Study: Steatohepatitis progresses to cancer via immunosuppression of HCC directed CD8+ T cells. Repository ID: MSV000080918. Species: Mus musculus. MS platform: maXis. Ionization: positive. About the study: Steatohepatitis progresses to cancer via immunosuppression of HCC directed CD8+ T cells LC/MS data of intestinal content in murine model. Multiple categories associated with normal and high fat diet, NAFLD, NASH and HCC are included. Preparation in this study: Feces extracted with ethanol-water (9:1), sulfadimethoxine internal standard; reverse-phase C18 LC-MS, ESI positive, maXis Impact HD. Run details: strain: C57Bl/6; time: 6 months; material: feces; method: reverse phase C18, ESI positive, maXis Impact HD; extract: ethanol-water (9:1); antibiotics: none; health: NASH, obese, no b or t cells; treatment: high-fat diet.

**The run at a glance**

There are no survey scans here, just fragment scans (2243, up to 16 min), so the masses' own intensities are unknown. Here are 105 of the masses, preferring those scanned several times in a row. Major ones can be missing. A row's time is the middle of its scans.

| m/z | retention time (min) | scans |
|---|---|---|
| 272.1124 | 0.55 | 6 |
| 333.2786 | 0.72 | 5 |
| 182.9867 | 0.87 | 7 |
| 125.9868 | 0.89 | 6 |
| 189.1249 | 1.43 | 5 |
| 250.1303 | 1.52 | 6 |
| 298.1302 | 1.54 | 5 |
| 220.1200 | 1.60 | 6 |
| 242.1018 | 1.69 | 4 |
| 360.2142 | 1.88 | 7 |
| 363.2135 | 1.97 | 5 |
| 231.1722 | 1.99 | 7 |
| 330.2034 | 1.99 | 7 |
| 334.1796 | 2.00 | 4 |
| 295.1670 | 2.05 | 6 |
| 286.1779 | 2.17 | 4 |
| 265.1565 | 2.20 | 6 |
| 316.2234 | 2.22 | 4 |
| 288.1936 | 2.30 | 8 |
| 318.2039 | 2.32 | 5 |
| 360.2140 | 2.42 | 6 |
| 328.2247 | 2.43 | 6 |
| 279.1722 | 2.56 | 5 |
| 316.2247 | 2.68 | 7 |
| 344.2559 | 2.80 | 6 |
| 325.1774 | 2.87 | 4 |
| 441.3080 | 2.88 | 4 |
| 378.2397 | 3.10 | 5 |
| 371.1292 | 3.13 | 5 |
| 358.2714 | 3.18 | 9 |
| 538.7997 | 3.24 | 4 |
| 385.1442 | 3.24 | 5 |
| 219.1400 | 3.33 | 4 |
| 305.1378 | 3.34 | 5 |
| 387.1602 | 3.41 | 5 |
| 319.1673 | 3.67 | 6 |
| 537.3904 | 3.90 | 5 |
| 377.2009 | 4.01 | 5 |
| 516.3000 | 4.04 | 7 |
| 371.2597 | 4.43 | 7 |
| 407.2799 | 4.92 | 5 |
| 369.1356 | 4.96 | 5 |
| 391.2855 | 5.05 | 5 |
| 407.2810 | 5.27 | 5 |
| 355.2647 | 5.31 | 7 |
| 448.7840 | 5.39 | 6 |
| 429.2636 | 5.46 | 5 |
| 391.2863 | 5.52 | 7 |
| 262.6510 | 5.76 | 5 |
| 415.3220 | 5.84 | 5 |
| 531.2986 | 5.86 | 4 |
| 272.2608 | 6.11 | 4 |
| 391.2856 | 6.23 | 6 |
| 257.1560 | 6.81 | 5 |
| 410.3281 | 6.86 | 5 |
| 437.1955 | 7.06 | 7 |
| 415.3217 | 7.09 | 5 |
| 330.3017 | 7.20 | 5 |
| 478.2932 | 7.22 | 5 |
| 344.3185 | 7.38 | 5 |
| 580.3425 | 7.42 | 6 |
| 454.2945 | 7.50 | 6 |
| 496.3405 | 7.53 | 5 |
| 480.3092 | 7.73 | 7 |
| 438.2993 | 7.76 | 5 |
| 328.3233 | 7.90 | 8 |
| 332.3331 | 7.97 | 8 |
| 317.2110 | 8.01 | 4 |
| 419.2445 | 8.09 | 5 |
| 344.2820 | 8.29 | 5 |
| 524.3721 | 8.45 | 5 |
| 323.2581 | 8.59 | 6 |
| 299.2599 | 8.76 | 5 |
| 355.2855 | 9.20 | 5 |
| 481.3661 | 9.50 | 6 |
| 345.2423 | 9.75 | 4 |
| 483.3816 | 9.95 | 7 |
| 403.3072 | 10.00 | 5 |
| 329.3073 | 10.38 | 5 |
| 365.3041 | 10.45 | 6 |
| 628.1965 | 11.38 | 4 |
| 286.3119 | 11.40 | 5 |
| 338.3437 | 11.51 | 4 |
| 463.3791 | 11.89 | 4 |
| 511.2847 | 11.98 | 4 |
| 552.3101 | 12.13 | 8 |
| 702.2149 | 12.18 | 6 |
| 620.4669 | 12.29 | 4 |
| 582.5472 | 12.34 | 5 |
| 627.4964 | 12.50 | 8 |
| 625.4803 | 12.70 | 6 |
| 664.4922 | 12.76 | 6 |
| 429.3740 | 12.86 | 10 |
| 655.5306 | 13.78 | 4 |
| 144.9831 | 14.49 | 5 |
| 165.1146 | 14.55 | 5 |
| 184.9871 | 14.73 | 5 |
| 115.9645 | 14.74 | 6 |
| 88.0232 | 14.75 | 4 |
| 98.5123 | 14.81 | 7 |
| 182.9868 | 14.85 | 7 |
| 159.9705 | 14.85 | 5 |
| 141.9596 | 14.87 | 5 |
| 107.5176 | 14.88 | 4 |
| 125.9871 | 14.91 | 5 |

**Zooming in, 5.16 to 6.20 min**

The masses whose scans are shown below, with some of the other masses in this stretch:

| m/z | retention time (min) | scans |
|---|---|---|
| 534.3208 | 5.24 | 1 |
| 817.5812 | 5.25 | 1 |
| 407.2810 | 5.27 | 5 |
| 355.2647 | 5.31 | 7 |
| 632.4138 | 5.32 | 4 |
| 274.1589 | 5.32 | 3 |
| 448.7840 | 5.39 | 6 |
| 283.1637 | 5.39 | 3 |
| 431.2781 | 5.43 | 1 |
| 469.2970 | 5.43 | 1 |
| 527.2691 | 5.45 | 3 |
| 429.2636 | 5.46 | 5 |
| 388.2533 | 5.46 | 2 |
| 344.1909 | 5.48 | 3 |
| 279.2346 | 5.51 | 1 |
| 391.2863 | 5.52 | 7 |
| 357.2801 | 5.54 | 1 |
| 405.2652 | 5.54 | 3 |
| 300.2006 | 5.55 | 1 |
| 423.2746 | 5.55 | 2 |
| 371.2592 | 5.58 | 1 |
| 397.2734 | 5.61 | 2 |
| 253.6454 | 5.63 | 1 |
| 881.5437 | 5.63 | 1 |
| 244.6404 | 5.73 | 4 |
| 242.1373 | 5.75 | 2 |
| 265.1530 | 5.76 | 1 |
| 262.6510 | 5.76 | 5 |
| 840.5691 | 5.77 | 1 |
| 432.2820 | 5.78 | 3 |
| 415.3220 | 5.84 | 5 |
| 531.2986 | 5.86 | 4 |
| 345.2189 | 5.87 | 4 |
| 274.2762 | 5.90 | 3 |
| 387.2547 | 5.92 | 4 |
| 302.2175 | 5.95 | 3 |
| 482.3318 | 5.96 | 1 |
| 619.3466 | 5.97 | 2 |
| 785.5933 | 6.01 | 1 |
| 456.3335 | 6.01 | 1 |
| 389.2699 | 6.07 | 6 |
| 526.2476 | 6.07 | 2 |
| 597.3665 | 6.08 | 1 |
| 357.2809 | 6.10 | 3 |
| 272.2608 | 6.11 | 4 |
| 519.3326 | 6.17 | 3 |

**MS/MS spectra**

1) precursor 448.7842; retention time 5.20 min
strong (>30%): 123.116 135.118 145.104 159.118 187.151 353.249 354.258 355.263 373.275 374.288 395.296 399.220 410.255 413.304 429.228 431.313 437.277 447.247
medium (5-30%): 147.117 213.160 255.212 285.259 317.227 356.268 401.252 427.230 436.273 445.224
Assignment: Fragments with one fitting formula: 147.117 C11H15+, 135.118 C10H15+.

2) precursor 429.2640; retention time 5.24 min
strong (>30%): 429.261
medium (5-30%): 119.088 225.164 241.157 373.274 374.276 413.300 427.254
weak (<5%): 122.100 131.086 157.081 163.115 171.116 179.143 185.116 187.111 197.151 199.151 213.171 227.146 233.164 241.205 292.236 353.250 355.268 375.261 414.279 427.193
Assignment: Best ion formula, uncertain: C24H38NaO5+. This scan alone may not settle the call.

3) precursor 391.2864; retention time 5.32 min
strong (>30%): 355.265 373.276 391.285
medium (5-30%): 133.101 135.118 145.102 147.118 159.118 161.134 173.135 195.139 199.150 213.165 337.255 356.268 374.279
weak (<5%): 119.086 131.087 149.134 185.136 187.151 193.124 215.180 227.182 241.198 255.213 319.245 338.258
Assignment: Composition C24H39O4+; not identified further. Likely class: Steroids and steroid derivatives.
Assigned peaks:
- 391.285: C24H39O4+ precursor
- 373.276: C24H37O3+ loss of H2O
- 355.265: C24H35O2+ loss of 2 H2O
- 337.255: C24H33O+ loss of 3 H2O
- 319.245: C24H31+
- 213.165: C16H21+
- 195.139: C12H19O2+
- 161.134: C12H17+
- 159.118: C12H15+
- 147.118: C11H15+
- 145.102: C11H13+
- 135.118: C10H15+
- 133.101: C10H13+
- 119.086: C9H11+
Possible structures (probability):
- 3beta-Hydroxy-11-oxo-5beta-cholan-24-oic Acid, CC(CCC(=O)O)C1CCC2C3CCC4CC(O)CCC4(C)C3C(=O)CC12C as [M+H]+ (0.06)
- cholic acid, CC(CCC(=O)O)C1CCC2C3C(O)CC4CC(O)CCC4(C)C3CC(O)C12C as [M+H-H2O]+ (0.04)
- 3a,7k-chenodeoxy-cholic-acid, CC(CCC(=O)O)C1CCC2C3C(=O)CC4CC(O)CCC4(C)C3CCC12C as [M+H]+ (0.04)
- not listed (0.86)

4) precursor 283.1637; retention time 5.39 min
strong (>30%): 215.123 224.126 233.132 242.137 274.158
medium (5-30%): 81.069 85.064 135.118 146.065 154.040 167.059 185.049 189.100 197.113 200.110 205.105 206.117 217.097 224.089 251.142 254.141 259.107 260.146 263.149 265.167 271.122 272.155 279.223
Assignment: Best ion formula, uncertain: C12H24N2NaO4+. This scan alone may not settle the call.
Assigned peaks:
- 224.089: C9H15NNaO4+ loss of C3H9N
- 215.123: C9H20NaO4+ loss of C3H4N2
- 197.113: C9H18NaO3+ loss of C3H6N2O
- 135.118: C10H15+
- 85.064: C5H9O+
Possible structures for C12H24N2O4 [M+Na]+ (probability):
- Carisoprodol, CCCC(C)(COC(N)=O)COC(=O)NC(C)C (0.25)
- not listed (0.75)

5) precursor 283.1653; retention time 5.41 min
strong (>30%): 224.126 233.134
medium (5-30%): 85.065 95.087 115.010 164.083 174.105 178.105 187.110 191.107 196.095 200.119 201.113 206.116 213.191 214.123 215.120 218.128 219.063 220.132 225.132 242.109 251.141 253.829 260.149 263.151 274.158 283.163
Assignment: Best ion formula, uncertain: C12H24N2NaO4+. This scan alone may not settle the call.
Assigned peaks:
- 283.163: C12H24N2NaO4+ precursor
- 220.132: C11H19NNaO2+ loss of CH5NO2
- 201.113: C10H17O4+ loss of C2H7N2Na
- 191.107: C12H15O2+
- 95.087: C7H11+
- 85.065: C5H9O+
Possible structures for C12H24N2O4 [M+Na]+ (probability):
- Carisoprodol, CCCC(C)(COC(N)=O)COC(=O)NC(C)C (0.19)
- not listed (0.81)

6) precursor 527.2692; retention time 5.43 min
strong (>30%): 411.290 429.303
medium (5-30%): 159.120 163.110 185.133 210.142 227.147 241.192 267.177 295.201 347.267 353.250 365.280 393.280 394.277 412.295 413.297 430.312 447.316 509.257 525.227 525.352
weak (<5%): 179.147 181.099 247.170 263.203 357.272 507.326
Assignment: Best ion formula, uncertain: C27H43O8S+. This scan alone may not settle the call.
Assigned peaks:
- 509.257: C27H41O7S+ loss of H2O
- 429.303: C27H41O4+ loss of H2O4S
- 411.290: C24H43O3S+
- 365.280: C26H37O+
- 241.192: C18H25+
- 227.147: C13H23OS+
- 185.133: C14H17+
- 181.099: C14H13+
- 163.110: C11H15O+
- 159.120: C9H19S+

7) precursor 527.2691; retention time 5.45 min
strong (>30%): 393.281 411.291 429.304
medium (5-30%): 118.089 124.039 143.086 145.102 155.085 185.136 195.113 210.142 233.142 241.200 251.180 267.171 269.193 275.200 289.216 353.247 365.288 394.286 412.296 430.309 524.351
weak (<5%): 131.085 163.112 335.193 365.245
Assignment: C27H43O8S+; most likely C27H42O8S as [M+H]+. No structure assigned. This scan alone may not settle the call.
Assigned peaks:
- 429.304: C27H41O4+ loss of H2O4S
- 411.291: C24H43O3S+
- 365.245: C25H33O2+
- 353.247: C24H33O2+
- 289.216: C19H29O2+
- 275.200: C18H27O2+
- 269.193: C16H29OS+
- 241.200: C15H29S+
- 185.136: C11H21S+
- 163.112: C11H15O+
- 155.085: C12H11+
- 145.102: C11H13+
- 143.086: C11H11+
- 131.085: C10H11+

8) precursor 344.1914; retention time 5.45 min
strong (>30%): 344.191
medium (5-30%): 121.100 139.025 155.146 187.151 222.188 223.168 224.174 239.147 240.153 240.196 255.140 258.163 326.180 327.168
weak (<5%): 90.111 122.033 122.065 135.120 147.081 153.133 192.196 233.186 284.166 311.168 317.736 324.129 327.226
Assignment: C17H30NO4S+; most likely C17H29NO4S as [M+H]+. No structure assigned. This scan alone may not settle the call.
Assigned peaks:
- 344.191: C17H30NO4S+ precursor
- 326.180: C17H28NO3S+ loss of H2O
- 284.166: C15H26NO2S+ loss of C2H4O2
- 255.140: C14H23O2S+ loss of C3H7NO2
- 240.196: C14H26NO2+
- 239.147: C14H23OS+
- 223.168: C14H23O2+
- 187.151: C11H23S+
- 147.081: C10H11O+
- 122.065: C4H12NOS+
- 121.100: C9H13+

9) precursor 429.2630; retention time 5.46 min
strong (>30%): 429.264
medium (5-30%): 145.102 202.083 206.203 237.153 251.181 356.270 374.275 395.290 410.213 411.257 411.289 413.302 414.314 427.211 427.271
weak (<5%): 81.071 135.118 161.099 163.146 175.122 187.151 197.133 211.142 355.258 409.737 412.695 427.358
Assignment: Best ion formula, uncertain: C24H38NaO5+. This scan alone may not settle the call.

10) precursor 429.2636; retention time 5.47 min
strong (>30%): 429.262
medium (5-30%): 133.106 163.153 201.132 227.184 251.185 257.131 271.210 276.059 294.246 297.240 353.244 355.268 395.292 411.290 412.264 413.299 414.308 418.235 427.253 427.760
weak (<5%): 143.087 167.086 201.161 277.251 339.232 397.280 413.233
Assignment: Best ion formula, uncertain: C24H38NaO5+. This scan alone may not settle the call.

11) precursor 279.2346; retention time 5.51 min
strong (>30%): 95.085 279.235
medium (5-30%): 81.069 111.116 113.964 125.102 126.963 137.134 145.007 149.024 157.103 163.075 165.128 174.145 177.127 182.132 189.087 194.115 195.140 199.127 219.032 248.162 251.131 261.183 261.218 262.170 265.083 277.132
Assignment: Composition C18H31O2+; not identified further. This scan alone may not settle the call.

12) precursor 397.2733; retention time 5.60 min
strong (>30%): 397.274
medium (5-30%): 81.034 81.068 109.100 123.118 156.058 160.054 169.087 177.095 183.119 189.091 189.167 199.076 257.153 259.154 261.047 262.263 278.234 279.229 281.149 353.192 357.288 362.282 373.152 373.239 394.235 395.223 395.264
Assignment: Composition C24H38NaO3+; not identified further. This ion alone may not settle the call.

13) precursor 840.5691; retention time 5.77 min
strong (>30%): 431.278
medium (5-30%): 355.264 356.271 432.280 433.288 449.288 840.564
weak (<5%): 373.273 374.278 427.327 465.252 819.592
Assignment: Best ion formula, uncertain: C48H80NaO10+. What was isolated is the M+1 isotope of that ion.

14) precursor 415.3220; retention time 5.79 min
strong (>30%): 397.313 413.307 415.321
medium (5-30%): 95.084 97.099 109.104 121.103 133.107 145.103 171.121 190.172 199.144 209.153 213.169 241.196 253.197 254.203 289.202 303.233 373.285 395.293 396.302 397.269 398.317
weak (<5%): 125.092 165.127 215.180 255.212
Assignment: Best ion formula, uncertain: C27H43O3+. Likely class: Steroids and steroid derivatives.
Assigned peaks:
- 415.321: C27H43O3+ precursor
- 397.313: C27H41O2+ loss of H2O
- 303.233: C20H31O2+
- 255.212: C19H27+
- 253.197: C19H25+
- 241.196: C18H25+
- 215.180: C16H23+
- 209.153: C13H21O2+
- 165.127: C11H17O+
- 145.103: C11H13+
- 97.099: C7H13+
- 95.084: C7H11+

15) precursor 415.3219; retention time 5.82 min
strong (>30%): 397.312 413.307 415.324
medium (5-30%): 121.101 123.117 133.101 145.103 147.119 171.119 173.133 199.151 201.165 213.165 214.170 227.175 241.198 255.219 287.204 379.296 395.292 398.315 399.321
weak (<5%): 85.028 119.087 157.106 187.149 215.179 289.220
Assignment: Composition C27H43O3+; not identified further. Likely class: Steroids and steroid derivatives.
Assigned peaks:
- 415.324: C27H43O3+ precursor
- 397.312: C27H41O2+ loss of H2O
- 379.296: C27H39O+ loss of 2 H2O
- 215.179: C16H23+
- 213.165: C16H21+
- 201.165: C15H21+
- 187.149: C14H19+
- 173.133: C13H17+
- 145.103: C11H13+
- 133.101: C10H13+
- 123.117: C9H15+
- 121.101: C9H13+
- 119.087: C9H11+
- 85.028: C4H5O2+

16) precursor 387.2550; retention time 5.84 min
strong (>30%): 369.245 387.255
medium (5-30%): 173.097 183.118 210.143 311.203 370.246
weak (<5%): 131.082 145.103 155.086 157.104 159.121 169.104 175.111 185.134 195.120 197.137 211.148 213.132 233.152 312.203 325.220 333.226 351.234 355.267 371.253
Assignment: Composition C24H35O4+; not identified further. Likely class: Steroids and steroid derivatives. Possibly formed in the source.
Assigned peaks:
- 387.255: C24H35O4+ precursor
- 369.245: C24H33O3+ loss of H2O
- 351.234: C24H31O2+ loss of 2 H2O
- 311.203: C21H27O2+ loss of C3H8O2
- 185.134: C14H17+
- 183.118: C14H15+
- 173.097: C12H13O+
- 155.086: C12H11+
- 145.103: C11H13+

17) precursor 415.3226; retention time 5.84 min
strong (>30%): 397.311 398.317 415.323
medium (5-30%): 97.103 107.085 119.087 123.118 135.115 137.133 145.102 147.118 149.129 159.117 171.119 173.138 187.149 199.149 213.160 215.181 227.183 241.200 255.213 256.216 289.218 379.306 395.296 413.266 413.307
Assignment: Composition C27H43O3+; not identified further. Likely class: Steroids and steroid derivatives.
Assigned peaks:
- 415.323: C27H43O3+ precursor
- 397.311: C27H41O2+ loss of H2O
- 289.218: C19H29O2+
- 255.213: C19H27+
- 215.181: C16H23+
- 199.149: C15H19+
- 187.149: C14H19+
- 159.117: C12H15+
- 147.118: C11H15+
- 145.102: C11H13+
- 137.133: C10H17+
- 123.118: C9H15+
- 119.087: C9H11+
- 107.085: C8H11+
- 97.103: C7H13+

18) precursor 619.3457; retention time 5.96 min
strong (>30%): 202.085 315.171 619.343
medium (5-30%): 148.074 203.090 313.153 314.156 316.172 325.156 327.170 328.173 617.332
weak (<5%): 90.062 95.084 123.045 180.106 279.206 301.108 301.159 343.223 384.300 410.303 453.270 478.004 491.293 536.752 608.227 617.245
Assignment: Tentatively Stercobilinogen, CCC1C(=O)NC(Cc2[nH]c(Cc3[nH]c(CC4NC(=O)C(C)C4CC)c(C)c3CCC(=O)O)c(CCC(=O)O)c2C)C1C (C33H48N4O6, [M+Na]+). Likely class: Tetrapyrroles and derivatives.
Assigned peaks:
- 619.343: C33H48N4NaO6+ precursor
- 148.074: C7H11NNaO+
- 123.045: C7H7O2+
Possible structures for C33H48N4O6 [M+Na]+ (probability):
- Stercobilinogen, CCC1C(=O)NC(Cc2[nH]c(Cc3[nH]c(CC4NC(=O)C(C)C4CC)c(C)c3CCC(=O)O)c(CCC(=O)O)c2C)C1C (0.67)
- not listed (0.33)

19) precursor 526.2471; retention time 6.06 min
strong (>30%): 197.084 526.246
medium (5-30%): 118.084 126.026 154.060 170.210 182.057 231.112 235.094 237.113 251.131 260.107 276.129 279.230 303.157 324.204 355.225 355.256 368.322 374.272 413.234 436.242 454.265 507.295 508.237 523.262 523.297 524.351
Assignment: Losses from the precursor: H2O to 508.237. Fragments with one fitting formula: 118.084 C5H12NO2+.

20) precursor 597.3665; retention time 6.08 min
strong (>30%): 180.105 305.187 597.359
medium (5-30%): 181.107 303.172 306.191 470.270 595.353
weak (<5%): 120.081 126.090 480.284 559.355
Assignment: Composition C33H49N4O6+; not identified further.

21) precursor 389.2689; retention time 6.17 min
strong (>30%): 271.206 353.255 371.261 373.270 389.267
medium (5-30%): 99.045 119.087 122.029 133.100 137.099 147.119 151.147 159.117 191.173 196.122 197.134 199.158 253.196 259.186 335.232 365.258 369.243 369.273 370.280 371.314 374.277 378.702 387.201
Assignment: Composition C24H37O4+; not identified further. Some main peaks are unassigned, so the spectrum may be mixed.

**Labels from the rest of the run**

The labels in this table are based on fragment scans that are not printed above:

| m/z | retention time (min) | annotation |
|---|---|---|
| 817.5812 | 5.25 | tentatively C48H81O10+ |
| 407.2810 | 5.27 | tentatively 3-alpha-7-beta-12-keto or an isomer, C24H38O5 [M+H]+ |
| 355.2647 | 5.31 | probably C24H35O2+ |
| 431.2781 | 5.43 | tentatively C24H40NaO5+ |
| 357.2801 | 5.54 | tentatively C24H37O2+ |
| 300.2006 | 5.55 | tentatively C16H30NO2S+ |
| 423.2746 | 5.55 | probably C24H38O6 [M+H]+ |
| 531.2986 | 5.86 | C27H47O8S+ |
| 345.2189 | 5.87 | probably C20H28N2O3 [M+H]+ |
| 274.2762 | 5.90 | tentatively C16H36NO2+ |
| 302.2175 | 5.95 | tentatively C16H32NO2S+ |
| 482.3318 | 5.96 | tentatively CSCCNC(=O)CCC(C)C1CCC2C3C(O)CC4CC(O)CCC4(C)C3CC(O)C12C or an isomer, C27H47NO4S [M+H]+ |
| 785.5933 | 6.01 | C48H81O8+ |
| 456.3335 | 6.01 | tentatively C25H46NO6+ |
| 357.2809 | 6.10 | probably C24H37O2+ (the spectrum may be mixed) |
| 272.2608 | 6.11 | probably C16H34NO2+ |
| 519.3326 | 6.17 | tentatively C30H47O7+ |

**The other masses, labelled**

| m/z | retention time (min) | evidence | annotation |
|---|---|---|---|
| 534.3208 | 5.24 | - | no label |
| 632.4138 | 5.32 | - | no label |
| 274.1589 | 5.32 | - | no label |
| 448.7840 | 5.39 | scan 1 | no label |
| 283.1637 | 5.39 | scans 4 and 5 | tentatively C12H24N2NaO4+ |
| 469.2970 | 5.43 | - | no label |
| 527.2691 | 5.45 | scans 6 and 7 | probably C27H42O8S [M+H]+ |
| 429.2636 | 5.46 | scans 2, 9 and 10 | tentatively C24H38NaO5+ |
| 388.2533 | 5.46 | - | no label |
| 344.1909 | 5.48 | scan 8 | probably C17H29NO4S [M+H]+ |
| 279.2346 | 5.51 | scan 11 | probably C18H31O2+ |
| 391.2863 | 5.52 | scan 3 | C24H39O4+ |
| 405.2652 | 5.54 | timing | probably [M+H-H2O]+ of the molecule that gives 423.2746 (C24H38O6) |
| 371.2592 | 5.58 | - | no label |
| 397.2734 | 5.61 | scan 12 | probably C24H38NaO3+ |
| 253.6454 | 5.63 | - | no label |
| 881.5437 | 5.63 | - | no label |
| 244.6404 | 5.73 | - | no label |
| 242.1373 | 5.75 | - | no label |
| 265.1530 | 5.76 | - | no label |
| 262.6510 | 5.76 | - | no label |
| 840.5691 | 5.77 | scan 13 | perhaps an isotope peak of C48H80NaO10+ |
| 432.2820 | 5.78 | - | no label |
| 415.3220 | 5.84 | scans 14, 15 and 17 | tentatively C27H43O3+ |
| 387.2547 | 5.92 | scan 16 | C24H35O4+ |
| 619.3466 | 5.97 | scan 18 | tentatively Stercobilinogen, C33H48N4O6 [M+Na]+ |
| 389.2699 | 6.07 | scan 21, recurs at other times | probably C24H37O4+ (the spectrum may be mixed) (perhaps background, or a peak's tail) |
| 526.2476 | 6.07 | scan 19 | no label |
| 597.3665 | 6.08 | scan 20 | probably C33H49N4O6+ |

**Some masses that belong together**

- At 5.55 min, 2 masses probably come from one molecule, C24H38O6: 423.2746 [M+H]+ and 405.2652 [M+H-H2O]+.